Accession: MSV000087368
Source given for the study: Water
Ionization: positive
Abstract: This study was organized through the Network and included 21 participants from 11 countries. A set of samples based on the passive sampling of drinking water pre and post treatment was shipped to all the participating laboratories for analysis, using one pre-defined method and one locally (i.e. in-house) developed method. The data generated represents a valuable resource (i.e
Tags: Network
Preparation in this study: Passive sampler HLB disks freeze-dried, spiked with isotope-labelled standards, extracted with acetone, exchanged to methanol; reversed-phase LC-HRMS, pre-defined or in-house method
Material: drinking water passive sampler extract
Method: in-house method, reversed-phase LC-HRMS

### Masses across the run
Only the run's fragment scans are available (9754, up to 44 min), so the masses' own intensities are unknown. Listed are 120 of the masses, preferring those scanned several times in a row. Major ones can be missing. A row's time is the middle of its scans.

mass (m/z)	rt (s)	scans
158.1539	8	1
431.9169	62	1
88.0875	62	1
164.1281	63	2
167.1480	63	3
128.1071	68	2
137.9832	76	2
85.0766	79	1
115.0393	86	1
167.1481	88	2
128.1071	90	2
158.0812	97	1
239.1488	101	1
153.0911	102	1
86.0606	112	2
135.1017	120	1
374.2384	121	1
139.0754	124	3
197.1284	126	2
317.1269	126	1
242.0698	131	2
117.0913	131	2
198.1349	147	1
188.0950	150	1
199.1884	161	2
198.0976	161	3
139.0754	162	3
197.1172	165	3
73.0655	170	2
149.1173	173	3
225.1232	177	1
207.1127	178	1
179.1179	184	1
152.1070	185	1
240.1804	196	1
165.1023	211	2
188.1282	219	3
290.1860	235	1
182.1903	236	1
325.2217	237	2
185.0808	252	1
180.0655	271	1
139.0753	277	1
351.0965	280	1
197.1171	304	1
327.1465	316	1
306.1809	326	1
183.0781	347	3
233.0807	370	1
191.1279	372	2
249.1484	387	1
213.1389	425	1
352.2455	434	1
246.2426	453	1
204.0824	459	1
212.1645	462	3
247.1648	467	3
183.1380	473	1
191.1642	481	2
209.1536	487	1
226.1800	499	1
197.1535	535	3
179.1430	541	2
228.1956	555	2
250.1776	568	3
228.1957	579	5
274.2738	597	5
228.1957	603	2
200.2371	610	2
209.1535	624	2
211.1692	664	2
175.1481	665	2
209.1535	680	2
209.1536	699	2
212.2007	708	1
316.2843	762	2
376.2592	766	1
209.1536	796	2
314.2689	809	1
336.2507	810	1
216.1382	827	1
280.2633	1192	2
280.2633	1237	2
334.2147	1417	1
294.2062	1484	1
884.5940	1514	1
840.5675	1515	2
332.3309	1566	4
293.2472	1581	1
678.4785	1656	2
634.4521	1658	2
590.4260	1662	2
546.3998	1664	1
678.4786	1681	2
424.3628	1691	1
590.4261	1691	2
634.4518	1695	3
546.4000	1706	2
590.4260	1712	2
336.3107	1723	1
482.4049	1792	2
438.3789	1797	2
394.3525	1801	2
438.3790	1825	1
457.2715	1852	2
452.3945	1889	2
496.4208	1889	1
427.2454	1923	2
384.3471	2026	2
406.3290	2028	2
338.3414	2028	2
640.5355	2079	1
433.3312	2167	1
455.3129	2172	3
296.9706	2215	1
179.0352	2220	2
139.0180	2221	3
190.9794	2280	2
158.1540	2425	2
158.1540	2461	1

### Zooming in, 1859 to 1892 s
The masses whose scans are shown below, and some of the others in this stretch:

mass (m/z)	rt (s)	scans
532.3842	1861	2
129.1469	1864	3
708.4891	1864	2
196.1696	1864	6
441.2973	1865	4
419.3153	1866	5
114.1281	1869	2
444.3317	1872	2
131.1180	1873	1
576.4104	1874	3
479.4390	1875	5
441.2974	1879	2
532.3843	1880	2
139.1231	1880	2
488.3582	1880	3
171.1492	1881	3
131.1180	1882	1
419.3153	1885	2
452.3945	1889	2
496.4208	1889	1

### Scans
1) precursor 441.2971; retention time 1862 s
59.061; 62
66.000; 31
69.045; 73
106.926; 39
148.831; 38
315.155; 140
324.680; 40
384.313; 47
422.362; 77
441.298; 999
Ion formula C26H42NaO4+; adduct and structure open. This scan alone may not settle the call.

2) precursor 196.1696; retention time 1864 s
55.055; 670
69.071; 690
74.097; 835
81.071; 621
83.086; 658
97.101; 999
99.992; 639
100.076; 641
Likely formula C12H21NO ([M+H]+, ion C12H22NO+). Estimated probability 0.73.

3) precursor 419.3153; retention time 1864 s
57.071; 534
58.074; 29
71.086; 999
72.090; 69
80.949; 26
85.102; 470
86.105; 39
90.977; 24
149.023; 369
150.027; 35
Likely formula C26H42O4 ([M+H]+, ion C26H43O4+). Estimated probability 0.97. Class: Benzene and substituted derivatives.

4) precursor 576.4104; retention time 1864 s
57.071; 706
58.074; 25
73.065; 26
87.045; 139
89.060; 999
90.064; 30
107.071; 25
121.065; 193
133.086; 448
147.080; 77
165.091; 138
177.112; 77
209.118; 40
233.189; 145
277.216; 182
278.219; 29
Likely Anapoe-X-114, CC(C)(C)CC(C)(C)c1ccc(OCCOCCOCCOCCOCCOCCOCCOCCO)cc1 (C30H54O9, [M+NH4]+). Estimated probability 0.72. Class: Benzene and substituted derivatives.
Candidates for C30H54O9 [M+NH4]+, with the chance of each:
  Anapoe-X-114, CC(C)(C)CC(C)(C)c1ccc(OCCOCCOCCOCCOCCOCCOCCOCCO)cc1: 72%
  other: 28%

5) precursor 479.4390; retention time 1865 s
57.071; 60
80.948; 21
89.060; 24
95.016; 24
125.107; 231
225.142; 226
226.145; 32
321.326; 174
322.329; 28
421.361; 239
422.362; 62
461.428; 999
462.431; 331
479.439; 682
Precursor loses H2O to 461.428. Fragments with one fitting formula: 125.107 C7H13N2+. Formula: undetermined. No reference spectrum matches.

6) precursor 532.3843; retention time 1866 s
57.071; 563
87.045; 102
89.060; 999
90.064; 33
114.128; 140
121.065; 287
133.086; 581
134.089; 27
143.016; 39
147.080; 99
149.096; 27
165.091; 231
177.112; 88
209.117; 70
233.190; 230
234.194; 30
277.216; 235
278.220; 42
Likely CC(C)(C)CC(C)(C)c1ccc(OCCOCCOCCOCCOCCOCCOCCO)cc1 (C28H50O8, [M+NH4]+). Estimated probability 0.78.
Candidates for C28H50O8 [M+NH4]+, with the chance of each:
  CC(C)(C)CC(C)(C)c1ccc(OCCOCCOCCOCCOCCOCCOCCO)cc1: 78%
  other: 22%

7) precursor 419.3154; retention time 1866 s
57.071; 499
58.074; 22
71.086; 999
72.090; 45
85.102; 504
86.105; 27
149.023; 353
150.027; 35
Likely formula C26H42O4 ([M+H]+, ion C26H43O4+). Estimated probability 0.97.

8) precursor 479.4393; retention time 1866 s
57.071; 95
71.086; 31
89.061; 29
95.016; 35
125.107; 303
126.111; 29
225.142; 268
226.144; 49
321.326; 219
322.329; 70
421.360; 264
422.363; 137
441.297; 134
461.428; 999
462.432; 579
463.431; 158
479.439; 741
Precursor loses H2O to 461.428. Fragments with one fitting formula: 125.107 C7H13N2+. Formula: undetermined. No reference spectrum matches.

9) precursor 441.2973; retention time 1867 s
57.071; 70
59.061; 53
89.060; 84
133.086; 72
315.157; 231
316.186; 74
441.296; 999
Tentatively Diisononyl phthalate, CC(C)CCCCCCOC(=O)c1ccccc1C(=O)OCCCCCCC(C)C or a related isomer (C26H42O4, [M+Na]+). Estimated probability 0.56. Class: Benzene and substituted derivatives.

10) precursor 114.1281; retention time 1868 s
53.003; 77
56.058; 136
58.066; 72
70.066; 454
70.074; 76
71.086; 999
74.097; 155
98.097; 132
Ion formula probably C7H16N+. Estimated probability 0.67.

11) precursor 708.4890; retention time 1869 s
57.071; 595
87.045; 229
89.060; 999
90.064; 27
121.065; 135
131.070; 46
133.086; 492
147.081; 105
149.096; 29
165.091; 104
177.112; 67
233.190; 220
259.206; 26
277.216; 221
Likely Octoxynol-11, CC(C)(C)CC(C)(C)c1ccc(OCCOCCOCCOCCOCCOCCOCCOCCOCCOCCOCCO)cc1 (C36H66O12, [M+NH4]+). Estimated probability 0.76. Class: Benzene and substituted derivatives.
Candidates for C36H66O12 [M+NH4]+, with the chance of each:
  Octoxynol-11, CC(C)(C)CC(C)(C)c1ccc(OCCOCCOCCOCCOCCOCCOCCOCCOCCOCCOCCO)cc1: 76%
  CCCCCCCCc1ccc(OCCOCCOCCOCCOCCOCCOCCOCCOCCOCCOCCO)cc1: 3%
  other: 21%

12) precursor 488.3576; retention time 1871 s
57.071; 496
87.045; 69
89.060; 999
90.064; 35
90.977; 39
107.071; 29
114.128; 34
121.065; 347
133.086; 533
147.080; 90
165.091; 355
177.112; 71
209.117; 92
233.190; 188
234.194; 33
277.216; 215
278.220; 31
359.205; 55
Likely CC(C)(C)CC(C)(C)c1ccc(OCCOCCOCCOCCOCCOCCO)cc1 (C26H46O7, [M+NH4]+). Estimated probability 0.76. Class: Benzene and substituted derivatives.
Candidates for C26H46O7 [M+NH4]+, with the chance of each:
  CC(C)(C)CC(C)(C)c1ccc(OCCOCCOCCOCCOCCOCCO)cc1: 76%
  other: 24%

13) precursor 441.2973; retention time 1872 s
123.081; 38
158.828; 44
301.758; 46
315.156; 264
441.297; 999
Likely formula C26H42O4 ([M+Na]+, ion C26H42NaO4+). Estimated probability 0.78. Class: Benzene and substituted derivatives.
Candidates for C26H42O4 [M+Na]+, with the chance of each:
  Diisononyl phthalate, CC(C)CCCCCCOC(=O)c1ccccc1C(=O)OCCCCCCC(C)C: 26%
  bis(2,5-dimethylheptyl) benzene-1,2-dicarboxylate, CCC(C)CCC(C)COC(=O)c1ccccc1C(=O)OCC(C)CCC(C)CC: 6%
  Bis(3,5,5-trimethylhexyl) phthalate, CC(CCOC(=O)c1ccccc1C(=O)OCCC(C)CC(C)(C)C)CC(C)(C)C: 5%
  bis(2-methyloctyl) benzene-1,2-dicarboxylate, CCCCCCC(C)COC(=O)c1ccccc1C(=O)OCC(C)CCCCCC: 4%
  bis(2-ethylheptyl) benzene-1,2-dicarboxylate, CCCCCC(CC)COC(=O)c1ccccc1C(=O)OCC(CC)CCCCC: 4%
  other: 55%

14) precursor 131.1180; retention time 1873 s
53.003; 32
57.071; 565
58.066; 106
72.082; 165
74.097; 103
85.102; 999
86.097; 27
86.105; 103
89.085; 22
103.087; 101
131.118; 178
Precursor loses C2H4 to 103.087. Likely formula C6H14N2O ([M+H]+, ion C6H15N2O+).

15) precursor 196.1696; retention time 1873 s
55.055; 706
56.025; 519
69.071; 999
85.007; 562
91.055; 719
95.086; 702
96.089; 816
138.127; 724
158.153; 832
Ion formula probably C12H22NO+. Estimated probability 0.65.
Candidates for C12H21NO [M+H]+, with the chance of each:
  Cornifronin A, CCCCC(C)C=C(C)C=CC(N)=O: 22%
  N,N,1,3,3-pentamethyl-2-oxabicyclo[2.2.2]oct-5-en-6-amine, CN(C)C1=CC2CCC1(C)OC2(C)C: 8%
  other: 70%

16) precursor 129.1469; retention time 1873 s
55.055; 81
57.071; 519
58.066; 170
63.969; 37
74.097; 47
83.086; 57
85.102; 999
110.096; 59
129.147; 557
Formula: undetermined. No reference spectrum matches.

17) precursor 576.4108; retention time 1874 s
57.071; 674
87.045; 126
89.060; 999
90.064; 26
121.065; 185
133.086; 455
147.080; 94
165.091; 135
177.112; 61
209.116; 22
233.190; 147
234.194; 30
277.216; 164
Likely Anapoe-X-114, CC(C)(C)CC(C)(C)c1ccc(OCCOCCOCCOCCOCCOCCOCCOCCO)cc1 (C30H54O9, [M+NH4]+). Estimated probability 0.72.
Candidates for C30H54O9 [M+NH4]+, with the chance of each:
  Anapoe-X-114, CC(C)(C)CC(C)(C)c1ccc(OCCOCCOCCOCCOCCOCCOCCOCCO)cc1: 72%
  other: 28%

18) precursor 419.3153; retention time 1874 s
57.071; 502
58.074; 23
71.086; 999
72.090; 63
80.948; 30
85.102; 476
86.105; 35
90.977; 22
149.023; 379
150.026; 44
Likely formula C26H42O4 ([M+H]+, ion C26H43O4+). Estimated probability 0.97. Class: Benzene and substituted derivatives.

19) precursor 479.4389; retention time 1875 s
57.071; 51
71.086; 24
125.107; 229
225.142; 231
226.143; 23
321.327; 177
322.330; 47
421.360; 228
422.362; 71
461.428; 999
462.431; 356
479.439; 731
Precursor loses H2O to 461.428. Fragments with one fitting formula: 125.107 C7H13N2+. Formula: undetermined. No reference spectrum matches.

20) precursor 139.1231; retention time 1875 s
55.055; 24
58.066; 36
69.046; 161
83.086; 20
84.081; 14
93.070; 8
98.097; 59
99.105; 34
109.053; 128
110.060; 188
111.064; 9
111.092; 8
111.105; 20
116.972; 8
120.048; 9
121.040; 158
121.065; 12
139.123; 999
Ion formula probably C8H15N2+. The call may need more than this one scan.

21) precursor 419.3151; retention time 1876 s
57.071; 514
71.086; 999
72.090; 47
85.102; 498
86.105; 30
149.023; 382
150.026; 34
Likely formula C26H42O4 ([M+H]+, ion C26H43O4+). Estimated probability 0.98. Class: Benzene and substituted derivatives.

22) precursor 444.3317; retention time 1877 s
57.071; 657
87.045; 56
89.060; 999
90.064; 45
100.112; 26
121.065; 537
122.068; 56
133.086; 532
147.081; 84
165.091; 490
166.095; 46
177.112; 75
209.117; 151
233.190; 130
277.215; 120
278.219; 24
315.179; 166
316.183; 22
Likely CC(C)(C)CC(C)(C)c1ccc(OCCOCCOCCOCCOCCO)cc1 (C24H42O6, [M+NH4]+). Estimated probability 0.75. Class: Benzene and substituted derivatives.
Candidates for C24H42O6 [M+NH4]+, with the chance of each:
  CC(C)(C)CC(C)(C)c1ccc(OCCOCCOCCOCCOCCO)cc1: 75%
  other: 25%

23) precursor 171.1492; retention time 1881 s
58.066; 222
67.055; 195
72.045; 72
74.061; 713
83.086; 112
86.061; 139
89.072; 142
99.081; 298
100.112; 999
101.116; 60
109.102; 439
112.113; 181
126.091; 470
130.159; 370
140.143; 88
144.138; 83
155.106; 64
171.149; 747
Precursor loses C2H7N to 126.091. Likely formula C9H18N2O ([M+H]+, ion C9H19N2O+). Estimated probability 0.87.

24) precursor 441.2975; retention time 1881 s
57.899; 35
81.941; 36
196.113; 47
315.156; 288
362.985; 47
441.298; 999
Ion formula probably C26H42NaO4+. Estimated probability 0.68. Class: Benzene and substituted derivatives.
Candidates for C26H42O4 [M+Na]+, with the chance of each:
  Diisononyl phthalate, CC(C)CCCCCCOC(=O)c1ccccc1C(=O)OCCCCCCC(C)C: 26%
  other: 74%

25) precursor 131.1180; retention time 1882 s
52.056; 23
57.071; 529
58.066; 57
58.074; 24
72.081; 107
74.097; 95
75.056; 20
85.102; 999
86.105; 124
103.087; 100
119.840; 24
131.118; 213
Likely formula C6H14N2O ([M+H]+, ion C6H15N2O+).

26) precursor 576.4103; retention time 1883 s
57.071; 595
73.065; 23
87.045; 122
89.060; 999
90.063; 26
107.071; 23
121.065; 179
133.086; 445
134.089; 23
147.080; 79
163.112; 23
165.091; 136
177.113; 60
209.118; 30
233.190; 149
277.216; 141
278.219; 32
Likely Anapoe-X-114, CC(C)(C)CC(C)(C)c1ccc(OCCOCCOCCOCCOCCOCCOCCOCCO)cc1 (C30H54O9, [M+NH4]+). Estimated probability 0.72. Class: Benzene and substituted derivatives.
Candidates for C30H54O9 [M+NH4]+, with the chance of each:
  Anapoe-X-114, CC(C)(C)CC(C)(C)c1ccc(OCCOCCOCCOCCOCCOCCOCCOCCO)cc1: 72%
  other: 28%

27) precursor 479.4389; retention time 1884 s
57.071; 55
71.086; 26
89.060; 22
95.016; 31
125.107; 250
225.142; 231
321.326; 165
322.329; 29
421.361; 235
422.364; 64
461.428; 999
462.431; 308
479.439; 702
Precursor loses H2O to 461.428. Fragments with one fitting formula: 125.107 C7H13N2+. Formula: undetermined. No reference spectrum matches.

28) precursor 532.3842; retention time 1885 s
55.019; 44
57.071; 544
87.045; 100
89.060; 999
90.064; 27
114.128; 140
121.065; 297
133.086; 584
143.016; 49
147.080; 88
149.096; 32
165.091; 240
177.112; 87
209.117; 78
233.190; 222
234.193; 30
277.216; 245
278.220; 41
Likely CC(C)(C)CC(C)(C)c1ccc(OCCOCCOCCOCCOCCOCCOCCO)cc1 (C28H50O8, [M+NH4]+). Estimated probability 0.78. Class: Benzene and substituted derivatives.
Candidates for C28H50O8 [M+NH4]+, with the chance of each:
  CC(C)(C)CC(C)(C)c1ccc(OCCOCCOCCOCCOCCOCCOCCO)cc1: 78%
  other: 22%

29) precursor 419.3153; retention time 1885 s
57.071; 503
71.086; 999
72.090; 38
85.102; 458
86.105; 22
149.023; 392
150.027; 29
Likely formula C26H42O4 ([M+H]+, ion C26H43O4+). Estimated probability 0.98. Class: Benzene and substituted derivatives.

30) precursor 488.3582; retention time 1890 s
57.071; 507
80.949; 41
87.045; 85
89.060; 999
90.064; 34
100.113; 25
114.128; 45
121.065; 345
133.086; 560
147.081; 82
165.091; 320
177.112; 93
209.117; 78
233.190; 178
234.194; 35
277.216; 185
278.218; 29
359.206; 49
Likely CC(C)(C)CC(C)(C)c1ccc(OCCOCCOCCOCCOCCOCCO)cc1 (C26H46O7, [M+NH4]+). Estimated probability 0.76. Class: Benzene and substituted derivatives.
Candidates for C26H46O7 [M+NH4]+, with the chance of each:
  CC(C)(C)CC(C)(C)c1ccc(OCCOCCOCCOCCOCCOCCO)cc1: 76%
  other: 24%

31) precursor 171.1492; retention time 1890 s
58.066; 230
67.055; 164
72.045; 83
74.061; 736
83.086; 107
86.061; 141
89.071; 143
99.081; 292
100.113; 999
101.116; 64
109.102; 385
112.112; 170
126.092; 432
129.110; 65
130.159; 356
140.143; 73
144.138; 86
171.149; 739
Precursor loses C2H7N to 126.092. Likely formula C9H18N2O ([M+H]+, ion C9H19N2O+). Estimated probability 0.87.

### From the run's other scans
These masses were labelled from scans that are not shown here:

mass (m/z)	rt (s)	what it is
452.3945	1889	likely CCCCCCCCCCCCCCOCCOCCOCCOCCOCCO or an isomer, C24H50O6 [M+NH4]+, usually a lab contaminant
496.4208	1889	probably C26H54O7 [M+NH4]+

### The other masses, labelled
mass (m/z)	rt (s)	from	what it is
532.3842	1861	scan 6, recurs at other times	likely CC(C)(C)CC(C)(C)c1ccc(OCCOCCOCCOCCOCCOCCOCCO)cc1, C28H50O8 [M+NH4]+, usually a lab contaminant (perhaps background, or a peak's tail)
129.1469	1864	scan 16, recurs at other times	unlabelled (perhaps background, or a peak's tail)
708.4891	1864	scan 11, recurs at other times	likely Octoxynol-11, C36H66O12 [M+NH4]+, usually a lab contaminant (perhaps background, or a peak's tail)
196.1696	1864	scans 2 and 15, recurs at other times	probably C12H21NO [M+H]+ (perhaps background, or a peak's tail)
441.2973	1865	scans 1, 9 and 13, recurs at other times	tentatively Diisononyl phthalate or an isomer, C26H42O4 [M+Na]+, usually a lab contaminant (perhaps background, or a peak's tail)
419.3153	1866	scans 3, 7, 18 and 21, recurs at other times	probably C26H42O4 [M+H]+ (perhaps background, or a peak's tail)
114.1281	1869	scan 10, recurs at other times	tentatively C7H16N+ (perhaps background, or a peak's tail)
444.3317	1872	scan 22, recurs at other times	likely CC(C)(C)CC(C)(C)c1ccc(OCCOCCOCCOCCOCCO)cc1, C24H42O6 [M+NH4]+, usually a lab contaminant (perhaps background, or a peak's tail)
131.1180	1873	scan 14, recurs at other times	probably C6H14N2O [M+H]+ (perhaps background, or a peak's tail)
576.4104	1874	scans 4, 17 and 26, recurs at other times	likely Anapoe-X-114, C30H54O9 [M+NH4]+, usually a lab contaminant (perhaps background, or a peak's tail)
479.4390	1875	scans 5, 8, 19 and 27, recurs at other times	unlabelled (perhaps background, or a peak's tail)
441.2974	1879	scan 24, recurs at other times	tentatively C26H42NaO4+ (perhaps background, or a peak's tail)
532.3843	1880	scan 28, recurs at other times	likely CC(C)(C)CC(C)(C)c1ccc(OCCOCCOCCOCCOCCOCCOCCO)cc1, C28H50O8 [M+NH4]+, usually a lab contaminant (perhaps background, or a peak's tail)
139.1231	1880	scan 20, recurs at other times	tentatively C8H15N2+ (perhaps background, or a peak's tail)
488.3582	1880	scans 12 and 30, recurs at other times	likely CC(C)(C)CC(C)(C)c1ccc(OCCOCCOCCOCCOCCOCCO)cc1, C26H46O7 [M+NH4]+, usually a lab contaminant (perhaps background, or a peak's tail)
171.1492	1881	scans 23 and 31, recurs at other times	probably C9H18N2O [M+H]+ (perhaps background, or a peak's tail)
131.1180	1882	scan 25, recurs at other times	probably C6H14N2O [M+H]+ (perhaps background, or a peak's tail)
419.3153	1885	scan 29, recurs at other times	probably C26H42O4 [M+H]+ (perhaps background, or a peak's tail)